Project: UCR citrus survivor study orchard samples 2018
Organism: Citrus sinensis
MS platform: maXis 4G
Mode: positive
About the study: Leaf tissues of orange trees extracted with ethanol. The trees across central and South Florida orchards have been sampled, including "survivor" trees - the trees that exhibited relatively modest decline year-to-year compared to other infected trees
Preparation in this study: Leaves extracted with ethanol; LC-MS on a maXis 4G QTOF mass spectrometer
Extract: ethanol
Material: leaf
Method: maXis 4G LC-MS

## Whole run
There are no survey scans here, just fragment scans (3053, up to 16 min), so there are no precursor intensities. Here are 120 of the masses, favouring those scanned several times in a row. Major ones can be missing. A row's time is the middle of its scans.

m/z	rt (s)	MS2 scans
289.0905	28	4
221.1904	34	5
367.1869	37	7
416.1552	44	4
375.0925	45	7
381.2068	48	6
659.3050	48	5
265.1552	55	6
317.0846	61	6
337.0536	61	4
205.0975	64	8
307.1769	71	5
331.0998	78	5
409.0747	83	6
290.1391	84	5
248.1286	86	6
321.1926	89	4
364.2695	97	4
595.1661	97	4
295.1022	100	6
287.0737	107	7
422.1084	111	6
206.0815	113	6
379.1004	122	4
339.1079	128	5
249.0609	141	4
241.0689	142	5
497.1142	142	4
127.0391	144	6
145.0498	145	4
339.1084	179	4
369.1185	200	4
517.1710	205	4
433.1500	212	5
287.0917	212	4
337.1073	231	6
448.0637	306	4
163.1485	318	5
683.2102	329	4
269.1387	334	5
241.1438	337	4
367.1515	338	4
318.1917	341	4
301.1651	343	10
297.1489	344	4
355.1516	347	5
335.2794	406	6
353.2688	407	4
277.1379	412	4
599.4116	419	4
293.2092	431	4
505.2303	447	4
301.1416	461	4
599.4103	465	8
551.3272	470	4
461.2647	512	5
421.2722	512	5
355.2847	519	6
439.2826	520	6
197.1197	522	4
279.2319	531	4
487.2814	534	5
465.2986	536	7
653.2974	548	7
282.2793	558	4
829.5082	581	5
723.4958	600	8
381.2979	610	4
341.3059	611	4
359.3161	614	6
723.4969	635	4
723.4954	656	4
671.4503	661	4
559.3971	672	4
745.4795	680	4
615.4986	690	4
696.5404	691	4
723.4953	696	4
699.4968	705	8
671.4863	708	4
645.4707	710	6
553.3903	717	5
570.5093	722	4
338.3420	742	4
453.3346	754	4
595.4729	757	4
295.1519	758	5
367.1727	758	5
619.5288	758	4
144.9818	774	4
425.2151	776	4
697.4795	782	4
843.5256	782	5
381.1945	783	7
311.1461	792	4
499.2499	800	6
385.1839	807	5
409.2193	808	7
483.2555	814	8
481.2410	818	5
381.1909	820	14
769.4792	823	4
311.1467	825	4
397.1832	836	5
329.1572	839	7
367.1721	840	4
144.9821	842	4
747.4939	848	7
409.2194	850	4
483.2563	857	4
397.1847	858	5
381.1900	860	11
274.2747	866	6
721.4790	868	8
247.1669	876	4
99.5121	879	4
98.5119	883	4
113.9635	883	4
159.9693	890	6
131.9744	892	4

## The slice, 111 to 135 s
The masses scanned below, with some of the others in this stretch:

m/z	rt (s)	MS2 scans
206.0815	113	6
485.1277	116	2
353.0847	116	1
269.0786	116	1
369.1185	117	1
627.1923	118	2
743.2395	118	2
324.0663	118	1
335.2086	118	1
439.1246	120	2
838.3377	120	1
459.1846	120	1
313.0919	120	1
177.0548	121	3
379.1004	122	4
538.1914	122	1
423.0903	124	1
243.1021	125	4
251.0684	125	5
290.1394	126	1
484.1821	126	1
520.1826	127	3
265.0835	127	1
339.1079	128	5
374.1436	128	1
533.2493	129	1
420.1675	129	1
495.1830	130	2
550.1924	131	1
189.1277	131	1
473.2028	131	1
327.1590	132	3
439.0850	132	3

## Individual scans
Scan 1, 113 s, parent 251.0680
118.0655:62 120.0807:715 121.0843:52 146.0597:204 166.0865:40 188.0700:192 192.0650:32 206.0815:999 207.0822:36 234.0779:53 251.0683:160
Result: Low-mass fragments fit 120.0807 C8H10N+, 118.0655 C8H8N+. Often a marker: 120.0807 (phenylalanine immonium); isomers are possible.

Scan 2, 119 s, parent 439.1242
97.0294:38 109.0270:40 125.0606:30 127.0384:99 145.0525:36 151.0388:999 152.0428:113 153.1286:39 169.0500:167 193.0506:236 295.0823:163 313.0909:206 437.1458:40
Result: Assigned ions: 313.0909 C14H17O8+, 151.0388 C8H7O3+. Ion C20H23O11+, likely [M+H]+ of C20H22O11; structure open. (p = 0.95). Likely class: Tannins.
Chance of each structure for C20H22O11 [M+H]+: COc1cc(C(=O)OCC2OC(Oc3cc(O)cc(O)c3)C(O)C(O)C2O)ccc1O (0.24) | COc1cc(C(=O)OCC2OC(Oc3c(C)occc3=O)C(O)C(O)C2O)ccc1O (in silico) (0.15) | other (0.61)

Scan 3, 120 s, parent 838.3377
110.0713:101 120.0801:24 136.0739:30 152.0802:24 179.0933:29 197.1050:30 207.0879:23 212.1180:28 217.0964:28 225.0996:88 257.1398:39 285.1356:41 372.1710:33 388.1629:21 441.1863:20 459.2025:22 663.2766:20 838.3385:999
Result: Low-mass fragments fit 120.0801 C8H10N+, 110.0713 C5H8N3+. Often a marker: 120.0801 (phenylalanine immonium), 110.0713 (histidine immonium); isomers are possible.

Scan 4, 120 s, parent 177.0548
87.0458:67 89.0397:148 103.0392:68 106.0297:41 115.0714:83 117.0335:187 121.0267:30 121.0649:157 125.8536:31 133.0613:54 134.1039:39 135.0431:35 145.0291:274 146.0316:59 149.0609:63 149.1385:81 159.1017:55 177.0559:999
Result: Mass differences fit CH4O to 145.0291, C2H2O to 135.0431, C2H4O2 to 117.0335. Assigned ions: 145.0291 C9H5O2+, 135.0431 C8H7O2+, 121.0649 C8H9O+, 117.0335 C8H5O+. Ion C10H9O3+, likely [M+H]+ of C10H8O3; structure open.

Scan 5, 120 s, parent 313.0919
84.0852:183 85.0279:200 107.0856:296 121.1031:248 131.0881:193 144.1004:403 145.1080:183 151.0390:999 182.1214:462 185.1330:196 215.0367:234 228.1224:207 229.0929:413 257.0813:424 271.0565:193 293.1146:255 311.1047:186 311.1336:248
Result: Mass differences fit C6H10O5 to 151.0390. Peaks explained: 151.0390 C8H7O3+, 107.0856 C8H11+, 85.0279 C4H5O2+. Best ion formula, uncertain: C14H17O8+. Much of the strong signal is not assigned to this ion.

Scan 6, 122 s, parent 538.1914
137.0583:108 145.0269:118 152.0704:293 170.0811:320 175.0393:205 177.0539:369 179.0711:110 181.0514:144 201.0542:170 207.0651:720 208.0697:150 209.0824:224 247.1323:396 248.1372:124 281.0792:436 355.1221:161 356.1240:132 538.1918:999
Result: Assigned ions: 247.1323 C15H19O3+, 207.0651 C11H11O4+. Best ion formula, uncertain: C25H32NO12+. (p = 0.57).
Chance of each structure for C25H31NO12 [M+H]+: COc1cc(C=CC(=O)OC2C(OC3CC(OC)C(O)C(O)C3=CC#N)OC(CO)C(O)C2O)ccc1O (0.10) | 4-Demethylsimmondsin 2'-(E)-ferulate, COc1cc(C=CC(=O)OC2C(OC3CC(O)C(OC)C(O)C3=CC#N)OC(CO)C(O)C2O)ccc1O (0.04) | other (0.86)

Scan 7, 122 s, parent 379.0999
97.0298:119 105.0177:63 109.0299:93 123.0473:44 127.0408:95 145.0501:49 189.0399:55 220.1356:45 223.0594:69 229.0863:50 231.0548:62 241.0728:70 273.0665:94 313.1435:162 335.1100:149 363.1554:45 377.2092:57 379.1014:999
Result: Mass differences fit CO2 to 335.1100. Best ion formula, uncertain: C16H20NaO9+. A better scan would help confirm this.

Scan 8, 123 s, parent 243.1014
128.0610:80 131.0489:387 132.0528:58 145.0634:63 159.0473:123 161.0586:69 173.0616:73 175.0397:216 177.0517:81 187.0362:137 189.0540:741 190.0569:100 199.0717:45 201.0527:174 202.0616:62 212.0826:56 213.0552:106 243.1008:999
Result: Mass differences fit C5H8 to 175.0397. Composition C15H15O3+; not identified further. A better scan would help confirm this. (p = 0.98).
Chance of each structure for C15H16O4 [M+H-H2O]+: Auraptenol, C=C(C)C(O)Cc1c(OC)ccc2ccc(=O)oc12 (0.17) | other (0.83)

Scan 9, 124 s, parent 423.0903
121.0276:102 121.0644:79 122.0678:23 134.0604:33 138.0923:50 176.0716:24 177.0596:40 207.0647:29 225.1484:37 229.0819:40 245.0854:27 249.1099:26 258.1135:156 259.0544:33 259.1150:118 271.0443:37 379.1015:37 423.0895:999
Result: Best ion formula, uncertain: C17H20NaO11+. A better scan would help confirm this.

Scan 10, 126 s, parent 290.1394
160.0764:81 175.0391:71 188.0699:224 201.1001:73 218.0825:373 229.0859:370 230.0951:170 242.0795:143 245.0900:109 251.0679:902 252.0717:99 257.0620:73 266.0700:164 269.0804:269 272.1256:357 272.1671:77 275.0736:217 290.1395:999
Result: Best ion formula, uncertain: C16H20NO4+. A better scan would help confirm this.

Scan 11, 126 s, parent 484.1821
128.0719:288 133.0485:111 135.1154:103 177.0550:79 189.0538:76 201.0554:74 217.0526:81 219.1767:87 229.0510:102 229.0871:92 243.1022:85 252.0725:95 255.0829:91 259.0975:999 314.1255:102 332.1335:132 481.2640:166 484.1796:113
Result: Assigned product ions: 332.1335 C14H22NO8+, 133.0485 C5H9O4+. Best ion formula, uncertain: C22H30NO11+.

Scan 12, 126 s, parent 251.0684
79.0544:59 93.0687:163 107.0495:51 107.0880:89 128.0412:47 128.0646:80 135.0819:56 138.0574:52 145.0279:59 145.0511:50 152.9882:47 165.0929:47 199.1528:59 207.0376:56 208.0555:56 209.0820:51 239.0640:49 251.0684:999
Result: Low-mass fragments fit 107.0495 C7H7O+, 79.0544 C6H7+.

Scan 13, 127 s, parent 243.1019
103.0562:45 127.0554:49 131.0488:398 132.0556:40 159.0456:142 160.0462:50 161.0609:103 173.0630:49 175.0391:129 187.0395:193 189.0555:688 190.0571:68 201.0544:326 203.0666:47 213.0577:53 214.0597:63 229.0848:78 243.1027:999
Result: Mass differences fit C3H6 to 201.0544, C4H8 to 187.0395, C5H8 to 175.0391. Composition C15H15O3+; not identified further. A better scan would help confirm this. (p = 0.97).
Chance of each structure: Meranzin, COc1ccc2ccc(=O)oc2c1CC(O)C(C)(C)O as [M+H-2H2O]+ (0.06) | Auraptenol, C=C(C)C(O)Cc1c(OC)ccc2ccc(=O)oc12 as [M+H-H2O]+ (0.05) | other (0.89)

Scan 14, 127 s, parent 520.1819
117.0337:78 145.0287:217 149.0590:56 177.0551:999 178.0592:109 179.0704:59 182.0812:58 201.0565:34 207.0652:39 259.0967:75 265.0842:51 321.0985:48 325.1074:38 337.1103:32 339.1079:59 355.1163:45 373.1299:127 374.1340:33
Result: Fragments: 259.0967 C15H15O4+, 177.0551 C10H9O3+, 145.0287 C9H5O2+, 117.0337 C8H5O+. Ion C25H30NO11+, likely [M+H]+ of C25H29NO11; structure open. (p = 0.94).
Chance of each structure for C25H29NO11 [M+H]+: COc1cc(C(O)C(CO)Oc2ccc(C=CC(=O)NC(CCC(=O)O)C(=O)O)cc2OC)ccc1O (in silico) (0.21) | other (0.79)

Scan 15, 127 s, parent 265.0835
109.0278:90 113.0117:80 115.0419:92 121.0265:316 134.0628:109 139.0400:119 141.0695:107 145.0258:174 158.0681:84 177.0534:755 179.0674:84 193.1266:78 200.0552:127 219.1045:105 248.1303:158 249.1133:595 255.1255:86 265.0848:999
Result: Low-mass fragments fit 141.0695 C11H9+.

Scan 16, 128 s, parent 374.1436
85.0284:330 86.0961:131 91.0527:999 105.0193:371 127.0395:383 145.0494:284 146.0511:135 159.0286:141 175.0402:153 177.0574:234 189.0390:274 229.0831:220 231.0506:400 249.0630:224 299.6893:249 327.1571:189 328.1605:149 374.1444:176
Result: Best ion formula, uncertain: C16H24NO9+. A better scan would help confirm this.

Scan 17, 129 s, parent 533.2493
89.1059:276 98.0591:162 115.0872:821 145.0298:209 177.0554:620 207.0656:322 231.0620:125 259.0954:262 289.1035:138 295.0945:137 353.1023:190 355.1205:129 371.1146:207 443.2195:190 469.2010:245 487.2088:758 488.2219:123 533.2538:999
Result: Low-mass fragments fit 115.0872 C5H11N2O+.

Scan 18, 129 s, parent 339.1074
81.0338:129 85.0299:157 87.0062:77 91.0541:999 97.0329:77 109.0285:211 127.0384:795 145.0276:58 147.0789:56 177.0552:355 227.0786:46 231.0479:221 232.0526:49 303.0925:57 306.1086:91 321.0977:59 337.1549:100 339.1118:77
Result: Peaks explained: 177.0552 C10H9O3+, 127.0384 C6H7O3+, 109.0285 C6H5O2+, 91.0541 C7H7+. Composition C16H19O8+; not identified further. (p = 0.95)

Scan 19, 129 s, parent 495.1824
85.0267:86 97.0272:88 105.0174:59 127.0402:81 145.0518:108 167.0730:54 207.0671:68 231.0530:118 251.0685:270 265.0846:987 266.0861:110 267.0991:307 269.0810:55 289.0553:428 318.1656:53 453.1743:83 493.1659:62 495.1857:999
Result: Ion C22H32NaO11+, likely [M+Na]+ of C22H32O11; structure open. A better scan would help confirm this. (p = 0.88)

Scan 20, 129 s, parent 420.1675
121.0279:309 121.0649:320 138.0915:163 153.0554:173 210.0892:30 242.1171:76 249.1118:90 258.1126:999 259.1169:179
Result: Peaks explained: 258.1126 C15H16NO3+, 249.1118 C14H17O4+, 153.0554 C8H9O3+, 138.0915 C8H12NO+, 121.0649 C8H9O+, 121.0279 C7H5O2+. Ion C21H26NO8+, likely [M+H]+ of C21H25NO8; structure open. (p = 0.96). Likely class: Organooxygen compounds.
Chance of each structure for C21H25NO8 [M+H]+: O=C(NCCc1ccc(O)cc1)c1ccccc1OC1OC(CO)C(O)C(O)C1O (in silico) (0.14) | O=C(NCCc1ccc(OC2OC(CO)C(O)C(O)C2O)cc1)c1ccc(O)cc1 (in silico) (0.04) | O=C(NCCc1ccc(O)cc1)c1ccc(OC2OC(CO)C(O)C(O)C2O)cc1 (in silico) (0.03) | other (0.79)

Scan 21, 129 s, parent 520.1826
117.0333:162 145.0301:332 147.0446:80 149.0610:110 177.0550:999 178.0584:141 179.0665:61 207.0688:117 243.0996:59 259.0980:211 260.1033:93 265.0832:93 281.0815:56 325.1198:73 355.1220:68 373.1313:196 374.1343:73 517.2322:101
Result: Ion C25H30NO11+, likely [M+H]+ of C25H29NO11; structure open. (p = 0.90). Likely class: Carboxylic acids and derivatives. A better scan would help confirm this.
Chance of each structure for C25H29NO11 [M+H]+: COc1cc(C(O)C(CO)Oc2ccc(C=CC(=O)NC(CCC(=O)O)C(=O)O)cc2OC)ccc1O (in silico) (0.19) | other (0.81)

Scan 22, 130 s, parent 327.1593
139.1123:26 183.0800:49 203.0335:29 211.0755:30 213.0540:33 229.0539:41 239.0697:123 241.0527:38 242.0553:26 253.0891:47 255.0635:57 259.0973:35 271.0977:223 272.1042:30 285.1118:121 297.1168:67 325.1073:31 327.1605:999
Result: Mass differences fit C3H6 to 285.1118, C5H8 to 259.0973. Assigned product ions: 285.1118 C17H17O4+, 259.0973 C15H15O4+, 239.0697 C15H11O3+, 213.0540 C13H9O3+, 211.0755 C14H11O2+, 183.0800 C13H11O+. Ion C20H23O4+, likely [M+H]+ of C20H22O4; structure open.

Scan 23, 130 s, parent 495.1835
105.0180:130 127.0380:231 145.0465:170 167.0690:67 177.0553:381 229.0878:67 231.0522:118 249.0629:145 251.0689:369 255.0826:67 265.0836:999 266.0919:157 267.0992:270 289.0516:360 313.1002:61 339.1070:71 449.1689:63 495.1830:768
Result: Ion C22H32NaO11+, likely [M+Na]+ of C22H32O11; structure open. A better scan would help confirm this. (p = 0.89)

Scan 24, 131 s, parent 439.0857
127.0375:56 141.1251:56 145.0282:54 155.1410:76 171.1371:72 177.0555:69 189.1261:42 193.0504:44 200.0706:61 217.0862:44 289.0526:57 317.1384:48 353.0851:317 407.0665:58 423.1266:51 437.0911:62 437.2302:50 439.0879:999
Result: Mass differences fit C3H2O3 to 353.0851.

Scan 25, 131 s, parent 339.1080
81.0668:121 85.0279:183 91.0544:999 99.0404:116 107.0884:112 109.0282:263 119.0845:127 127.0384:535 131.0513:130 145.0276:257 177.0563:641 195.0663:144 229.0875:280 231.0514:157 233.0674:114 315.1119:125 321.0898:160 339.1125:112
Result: Fragment formulas: 127.0384 C6H7O3+, 109.0282 C6H5O2+, 91.0544 C7H7+. Best ion formula, uncertain: C16H19O8+. (p = 0.83)

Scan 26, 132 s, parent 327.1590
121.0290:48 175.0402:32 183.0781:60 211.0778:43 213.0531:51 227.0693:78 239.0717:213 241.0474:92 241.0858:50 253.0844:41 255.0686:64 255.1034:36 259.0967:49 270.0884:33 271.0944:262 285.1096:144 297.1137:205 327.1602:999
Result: Mass differences fit C5H8 to 259.0967. Composition C20H23O4+; not identified further. A better scan would help confirm this.

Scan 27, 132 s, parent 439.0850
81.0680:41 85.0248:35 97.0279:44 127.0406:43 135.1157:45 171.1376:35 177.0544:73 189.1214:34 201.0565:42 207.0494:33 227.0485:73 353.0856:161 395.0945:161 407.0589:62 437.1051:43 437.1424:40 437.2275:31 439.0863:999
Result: Mass differences fit CH4O to 407.0589, CO2 to 395.0945. Peaks explained: 407.0589 C16H16NaO11+, 395.0945 C16H20NaO10+, 353.0856 C16H17O9+, 177.0544 C10H9O3+, 135.1157 C10H15+, 97.0279 C5H5O2+. Best ion formula, uncertain: C17H20NaO12+. (p = 0.82)

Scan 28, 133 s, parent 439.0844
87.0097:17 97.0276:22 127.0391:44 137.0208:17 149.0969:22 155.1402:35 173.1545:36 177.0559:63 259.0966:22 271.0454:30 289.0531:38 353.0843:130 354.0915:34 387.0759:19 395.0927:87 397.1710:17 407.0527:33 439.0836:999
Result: Mass differences fit CO2 to 395.0927, C3H2O3 to 353.0843. Peaks explained: 395.0927 C16H20NaO10+, 353.0843 C14H18NaO9+, 289.0531 C9H14NaO9+, 271.0454 C11H11O8+, 127.0391 C6H7O3+, 97.0276 C5H5O2+. Best ion formula, uncertain: C17H20NaO12+. (p = 0.59)

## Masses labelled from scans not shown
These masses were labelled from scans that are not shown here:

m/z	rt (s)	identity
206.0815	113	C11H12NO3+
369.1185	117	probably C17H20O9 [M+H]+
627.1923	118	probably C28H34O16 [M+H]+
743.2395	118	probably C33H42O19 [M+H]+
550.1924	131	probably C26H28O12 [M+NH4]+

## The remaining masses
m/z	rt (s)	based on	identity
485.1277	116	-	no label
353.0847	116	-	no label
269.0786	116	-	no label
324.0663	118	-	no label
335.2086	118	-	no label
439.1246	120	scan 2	probably C20H22O11 [M+H]+
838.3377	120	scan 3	no label
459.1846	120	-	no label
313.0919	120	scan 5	tentatively C14H17O8+ (the spectrum may be mixed)
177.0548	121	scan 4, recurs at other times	probably C10H8O3 [M+H]+ (perhaps background, or a peak's tail)
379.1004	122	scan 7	tentatively C16H20NaO9+
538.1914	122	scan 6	tentatively C25H32NO12+
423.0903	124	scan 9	tentatively C17H20NaO11+
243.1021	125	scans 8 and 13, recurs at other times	probably C15H15O3+ (perhaps background, or a peak's tail)
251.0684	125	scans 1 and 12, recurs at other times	no label (perhaps background, or a peak's tail)
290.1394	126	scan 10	tentatively C16H20NO4+
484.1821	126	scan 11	tentatively C22H30NO11+
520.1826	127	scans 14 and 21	probably C25H29NO11 [M+H]+
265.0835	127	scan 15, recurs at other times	no label (perhaps background, or a peak's tail)
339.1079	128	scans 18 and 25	C16H19O8+
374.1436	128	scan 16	tentatively C16H24NO9+
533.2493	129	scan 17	no label
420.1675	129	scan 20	probably C21H25NO8 [M+H]+
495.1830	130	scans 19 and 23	probably C22H32O11 [M+Na]+
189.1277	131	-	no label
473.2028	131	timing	probably [M+H]+ of the molecule that gives 495.1830 (C22H32O11)
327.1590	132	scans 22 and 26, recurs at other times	probably C20H22O4 [M+H]+ (perhaps background, or a peak's tail)
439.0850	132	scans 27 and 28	tentatively C17H20NaO12+

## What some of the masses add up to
- At 130 s, 2 masses probably come from one molecule, C22H32O11: 495.1830 [M+Na]+ and 473.2028 [M+H]+.